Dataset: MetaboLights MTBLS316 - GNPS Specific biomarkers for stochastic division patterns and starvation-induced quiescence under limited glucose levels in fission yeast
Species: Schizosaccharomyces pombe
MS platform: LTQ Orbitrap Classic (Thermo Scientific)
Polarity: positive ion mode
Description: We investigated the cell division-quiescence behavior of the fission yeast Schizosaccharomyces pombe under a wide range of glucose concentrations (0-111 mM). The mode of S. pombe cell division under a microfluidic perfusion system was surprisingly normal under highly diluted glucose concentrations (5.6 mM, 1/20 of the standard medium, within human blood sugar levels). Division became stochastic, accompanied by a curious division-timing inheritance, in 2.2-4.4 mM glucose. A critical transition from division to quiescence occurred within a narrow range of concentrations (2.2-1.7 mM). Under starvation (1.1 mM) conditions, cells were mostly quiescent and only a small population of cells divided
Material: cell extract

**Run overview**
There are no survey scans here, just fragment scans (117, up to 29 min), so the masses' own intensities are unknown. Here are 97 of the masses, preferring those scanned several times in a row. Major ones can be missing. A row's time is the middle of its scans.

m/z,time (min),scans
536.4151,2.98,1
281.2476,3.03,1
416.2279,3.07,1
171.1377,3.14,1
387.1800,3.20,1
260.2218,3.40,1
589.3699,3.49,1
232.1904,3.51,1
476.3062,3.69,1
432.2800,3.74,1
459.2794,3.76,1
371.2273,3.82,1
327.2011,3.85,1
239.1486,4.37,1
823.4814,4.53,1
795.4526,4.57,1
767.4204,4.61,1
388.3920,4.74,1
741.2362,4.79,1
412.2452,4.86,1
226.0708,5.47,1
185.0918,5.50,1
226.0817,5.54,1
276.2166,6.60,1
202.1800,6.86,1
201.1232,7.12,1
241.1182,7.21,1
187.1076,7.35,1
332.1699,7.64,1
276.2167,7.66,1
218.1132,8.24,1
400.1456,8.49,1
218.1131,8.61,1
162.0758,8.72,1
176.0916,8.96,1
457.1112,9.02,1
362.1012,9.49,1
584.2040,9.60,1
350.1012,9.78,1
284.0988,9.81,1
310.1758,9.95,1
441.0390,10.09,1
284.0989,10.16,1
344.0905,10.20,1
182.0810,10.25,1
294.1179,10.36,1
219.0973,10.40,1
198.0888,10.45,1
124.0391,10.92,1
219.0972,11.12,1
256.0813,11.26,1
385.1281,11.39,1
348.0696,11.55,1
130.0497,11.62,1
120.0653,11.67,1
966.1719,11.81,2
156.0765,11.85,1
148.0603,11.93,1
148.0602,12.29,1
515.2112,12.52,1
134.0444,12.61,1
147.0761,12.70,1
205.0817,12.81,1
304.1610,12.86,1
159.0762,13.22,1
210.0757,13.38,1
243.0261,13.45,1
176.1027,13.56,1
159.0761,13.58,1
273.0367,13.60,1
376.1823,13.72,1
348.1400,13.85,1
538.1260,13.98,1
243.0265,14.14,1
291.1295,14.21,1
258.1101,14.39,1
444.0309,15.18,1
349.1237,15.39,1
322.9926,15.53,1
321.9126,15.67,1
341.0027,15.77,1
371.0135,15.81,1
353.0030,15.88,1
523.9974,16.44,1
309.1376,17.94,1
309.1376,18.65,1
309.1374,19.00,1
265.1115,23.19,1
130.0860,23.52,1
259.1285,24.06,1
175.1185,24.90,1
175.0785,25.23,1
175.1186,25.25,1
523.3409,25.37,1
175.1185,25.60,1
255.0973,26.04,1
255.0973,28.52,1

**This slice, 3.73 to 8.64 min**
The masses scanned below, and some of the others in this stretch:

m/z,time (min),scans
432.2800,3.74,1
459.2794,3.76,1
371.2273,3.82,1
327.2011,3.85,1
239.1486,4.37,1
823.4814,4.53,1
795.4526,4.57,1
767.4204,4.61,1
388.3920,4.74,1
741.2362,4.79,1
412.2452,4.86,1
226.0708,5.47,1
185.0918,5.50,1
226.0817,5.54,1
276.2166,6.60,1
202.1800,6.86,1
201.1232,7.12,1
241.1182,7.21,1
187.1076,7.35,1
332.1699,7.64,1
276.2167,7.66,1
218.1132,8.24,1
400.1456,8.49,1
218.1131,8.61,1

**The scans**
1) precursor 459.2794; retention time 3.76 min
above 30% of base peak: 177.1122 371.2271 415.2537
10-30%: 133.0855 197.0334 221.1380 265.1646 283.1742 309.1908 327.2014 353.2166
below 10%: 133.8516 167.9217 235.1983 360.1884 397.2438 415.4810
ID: [M+H]+ of C20H42O11, probably decaethylene glycol, OCCOCCOCCOCCOCCOCCOCCOCCOCCOCCO. Class: Organooxygen compounds.
Assigned peaks: 415.2537 C18H39O10+; 397.2438 C18H37O9+ from *CCOCCOCCOCCOCCOCCOCCOCCOCCO; 371.2271 C16H35O9+ from *OCCOCCOCCOCCOCCOCCOCCOCCO; 353.2166 C16H33O8+ from *CCOCCOCCOCCOCCOCCOCCOCCO; 327.2014 C14H31O8+ from *OCCOCCOCCOCCOCCOCCOCCO; 309.1908 C14H29O7+ from *CCOCCOCCOCCOCCOCCOCCO; 283.1742 C12H27O7+ from *OCCOCCOCCOCCOCCOCCO; 265.1646 C12H25O6+ from *CCOCCOCCOCCOCCOCCO; 221.1380 C10H21O5+ from *CCOCCOCCOCCOCCO; 177.1122 C8H17O4+ from *CCOCCOCCOCCO; 133.0855 C6H13O3+ from *CCOCCOCCO
Candidates for C20H42O11 [M+H]+, with the chance of each: decaethylene glycol, OCCOCCOCCOCCOCCOCCOCCOCCOCCOCCO (70%); something else (30%)

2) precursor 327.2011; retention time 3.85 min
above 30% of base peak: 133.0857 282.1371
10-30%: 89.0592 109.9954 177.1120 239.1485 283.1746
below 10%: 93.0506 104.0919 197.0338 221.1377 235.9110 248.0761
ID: Ion formula probably C14H31O8+. Class: Organooxygen compounds.
Assigned peaks: 283.1746 C12H27O7+; 239.1485 C10H23O6+; 221.1377 C10H21O5+; 177.1120 C8H17O4+; 133.0857 C6H13O3+; 89.0592 C4H9O2+

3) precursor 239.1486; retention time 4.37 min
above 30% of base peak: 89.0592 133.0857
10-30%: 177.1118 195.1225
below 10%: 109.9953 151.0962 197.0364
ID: [M+H]+ of C10H22O6, probably pentaethylene glycol, OCCOCCOCCOCCOCCO. Class: Organooxygen compounds.
Assigned peaks: 195.1225 C8H19O5+; 177.1118 C8H17O4+ from *CCOCCOCCOCCO; 151.0962 C6H15O4+ from *OCCOCCOCCO; 133.0857 C6H13O3+ from *CCOCCOCCO; 89.0592 C4H9O2+ from *CCOCCO
Candidates for C10H22O6 [M+H]+, with the chance of each: pentaethylene glycol, OCCOCCOCCOCCOCCO (88%); something else (12%)

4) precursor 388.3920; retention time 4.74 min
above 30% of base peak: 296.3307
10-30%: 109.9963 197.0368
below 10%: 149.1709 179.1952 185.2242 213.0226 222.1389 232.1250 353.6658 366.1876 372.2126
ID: [M]+ of C27H50N; probably N-Benzyldimethylstearyl ammonium, CCCCCCCCCCCCCCCCCC[N+](C)(C)Cc1ccccc1 or a near isomer. Class: Benzene and substituted derivatives.
Assigned peaks: 296.3307 C20H42N+
Candidates for C27H50N [M]+, with the chance of each: N-Benzyldimethylstearyl ammonium, CCCCCCCCCCCCCCCCCC[N+](C)(C)Cc1ccccc1 (47%); something else (53%)

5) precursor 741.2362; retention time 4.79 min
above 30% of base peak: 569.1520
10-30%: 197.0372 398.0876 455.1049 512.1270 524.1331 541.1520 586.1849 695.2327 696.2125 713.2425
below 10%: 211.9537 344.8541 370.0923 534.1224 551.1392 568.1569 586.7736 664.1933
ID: Neutral losses: CO to 713.2425, CH3NO to 696.2125, CH2O2 to 695.2327.

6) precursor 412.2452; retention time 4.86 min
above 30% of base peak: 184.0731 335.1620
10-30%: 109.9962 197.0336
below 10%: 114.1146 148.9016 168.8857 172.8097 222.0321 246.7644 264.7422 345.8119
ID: A weak lead: LPC 10:0, C18H38NO7P, [M+H]+. This scan alone may not settle the call.
Assigned peaks: 335.1620 C15H28O6P+; 184.0731 C5H15NO4P+

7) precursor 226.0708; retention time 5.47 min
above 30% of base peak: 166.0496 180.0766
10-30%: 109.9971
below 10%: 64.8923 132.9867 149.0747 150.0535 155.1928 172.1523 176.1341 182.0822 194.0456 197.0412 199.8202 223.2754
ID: Neutral losses: C2H4O2 to 166.0496. Candidate ion formulas, none certain: C10H12NO5+ 0.87. The first would be C10H11NO5 as [M+H]+.

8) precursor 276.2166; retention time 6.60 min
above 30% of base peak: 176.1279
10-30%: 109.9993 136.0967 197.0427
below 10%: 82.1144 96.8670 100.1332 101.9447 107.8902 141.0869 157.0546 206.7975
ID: Candidate ion formulas, none certain: C14H30NO4+ 0.55. If C14H30NO4+: assigned ions: 176.1279 C8H18NO3+, 136.0967 C5H14NO3+.

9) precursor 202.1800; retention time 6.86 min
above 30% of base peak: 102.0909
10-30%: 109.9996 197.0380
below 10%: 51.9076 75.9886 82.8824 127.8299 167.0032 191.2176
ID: C11H24NO2+; most likely C11H23NO2 as [M+H]+. No structure assigned.
Assigned peaks: 102.0909 C5H12NO+
Candidates for C11H23NO2 [M+H]+, with the chance of each: 4-Hydroxy-1-(2-hydroxyethyl)-2,2,6,6-tetramethylpiperidine, CC1(C)CC(O)CC(C)(C)N1CCO (17%); something else (83%)

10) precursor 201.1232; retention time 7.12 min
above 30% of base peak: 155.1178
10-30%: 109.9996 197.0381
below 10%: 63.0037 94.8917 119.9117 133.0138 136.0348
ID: Ion formula probably C9H17N2O3+. This scan alone may not settle the call.
Assigned peaks: 155.1178 C8H15N2O+

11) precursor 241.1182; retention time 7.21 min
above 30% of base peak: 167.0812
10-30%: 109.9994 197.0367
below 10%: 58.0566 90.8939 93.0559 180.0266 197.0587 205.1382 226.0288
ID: Candidate ion formulas, none certain: C11H17N2O4+ 0.19.

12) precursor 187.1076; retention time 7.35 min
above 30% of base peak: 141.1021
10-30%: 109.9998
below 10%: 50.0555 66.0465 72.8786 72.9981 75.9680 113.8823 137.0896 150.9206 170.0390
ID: C8H15N2O3+; most likely C8H14N2O3 as [M+H]+. No structure assigned. This scan alone may not settle the call.
Assigned peaks: 141.1021 C7H13N2O+

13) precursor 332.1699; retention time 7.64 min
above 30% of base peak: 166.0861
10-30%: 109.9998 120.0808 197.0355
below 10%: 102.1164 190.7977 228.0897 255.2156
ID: By mass alone: 120.0808 C8H10N+. Often a marker: 120.0808 (phenylalanine immonium); isomers are possible. Candidate ion formulas, none certain: C15H26NO7+ 0.28.

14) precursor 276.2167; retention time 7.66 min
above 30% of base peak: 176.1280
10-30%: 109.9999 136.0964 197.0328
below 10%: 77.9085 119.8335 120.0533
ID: Ion formula probably C14H30NO4+.
Assigned peaks: 176.1280 C8H18NO3+; 136.0964 C5H14NO3+
Candidates for C14H29NO4 [M+H]+, with the chance of each: CC1(C)CC(O)CC(C)(C)N1CC(O)COCCO (in silico) (14%); something else (86%)

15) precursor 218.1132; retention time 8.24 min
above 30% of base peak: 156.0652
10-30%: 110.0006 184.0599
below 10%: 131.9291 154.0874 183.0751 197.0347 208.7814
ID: C8H16N3O4+; most likely C8H15N3O4 as [M+H]+. No structure assigned. Class: Carboxylic acids and derivatives. This scan alone may not settle the call.
Assigned peaks: 183.0751 C8H11N2O3+; 156.0652 C7H10NO3+

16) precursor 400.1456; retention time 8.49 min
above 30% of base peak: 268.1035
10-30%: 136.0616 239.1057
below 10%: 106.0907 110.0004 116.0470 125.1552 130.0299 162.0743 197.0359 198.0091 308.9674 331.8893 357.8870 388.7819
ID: Ion formula probably C15H22N5O8+.
Assigned peaks: 268.1035 C10H14N5O4+; 239.1057 C14H13N3O+•; 136.0616 C5H6N5+
Candidates for C15H21N5O8 [M+H]+, with the chance of each: OCC1OC(Nc2ncnc3c2ncn3C2OC(CO)C(O)C2O)C(O)C1O (19%); Nc1ncnc2c1ncn2C1OC(COC2OC(CO)C(O)C2O)C(O)C1O (11%); N=c1c2ncn(C3OC(CO)C(O)C3O)c2ncn1C1OC(CO)C(O)C1O (6%); Nc1ncnc2c1ncn2C1OC(COC2OCC(O)C(O)C2O)C(O)C1O (5%); something else (59%)

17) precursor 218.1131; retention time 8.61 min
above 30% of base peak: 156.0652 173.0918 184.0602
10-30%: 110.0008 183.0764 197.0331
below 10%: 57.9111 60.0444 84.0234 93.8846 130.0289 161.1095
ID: Ion formula probably C8H16N3O4+. This spectrum alone may not be enough to confirm it.
Assigned peaks: 183.0764 C8H11N2O3+; 173.0918 C7H13N2O3+; 156.0652 C7H10NO3+

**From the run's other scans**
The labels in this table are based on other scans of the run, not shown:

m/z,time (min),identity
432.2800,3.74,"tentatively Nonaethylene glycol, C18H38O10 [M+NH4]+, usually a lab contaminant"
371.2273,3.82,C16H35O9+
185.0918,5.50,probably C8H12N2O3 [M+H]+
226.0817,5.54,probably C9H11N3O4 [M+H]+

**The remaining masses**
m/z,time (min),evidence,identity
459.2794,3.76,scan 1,"likely decaethylene glycol, C20H42O11 [M+H]+, usually a lab contaminant"
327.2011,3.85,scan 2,tentatively C14H31O8+
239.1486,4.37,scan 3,"likely pentaethylene glycol, C10H22O6 [M+H]+, usually a lab contaminant"
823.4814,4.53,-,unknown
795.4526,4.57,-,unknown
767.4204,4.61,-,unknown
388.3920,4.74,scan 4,"likely N-Benzyldimethylstearyl ammonium or an isomer, C27H50N [M]+, usually a lab contaminant"
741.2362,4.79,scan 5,unknown
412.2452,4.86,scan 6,"tentatively LPC 10:0, C18H38NO7P [M+H]+"
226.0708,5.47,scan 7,unknown
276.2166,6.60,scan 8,unknown
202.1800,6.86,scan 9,probably C11H23NO2 [M+H]+
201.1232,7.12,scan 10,tentatively C9H17N2O3+
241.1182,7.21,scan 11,unknown
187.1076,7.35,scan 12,probably C8H14N2O3 [M+H]+
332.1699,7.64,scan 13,unknown
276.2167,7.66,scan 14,tentatively C14H30NO4+
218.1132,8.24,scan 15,probably C8H15N3O4 [M+H]+
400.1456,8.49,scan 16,tentatively C15H22N5O8+
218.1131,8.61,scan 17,tentatively C8H16N3O4+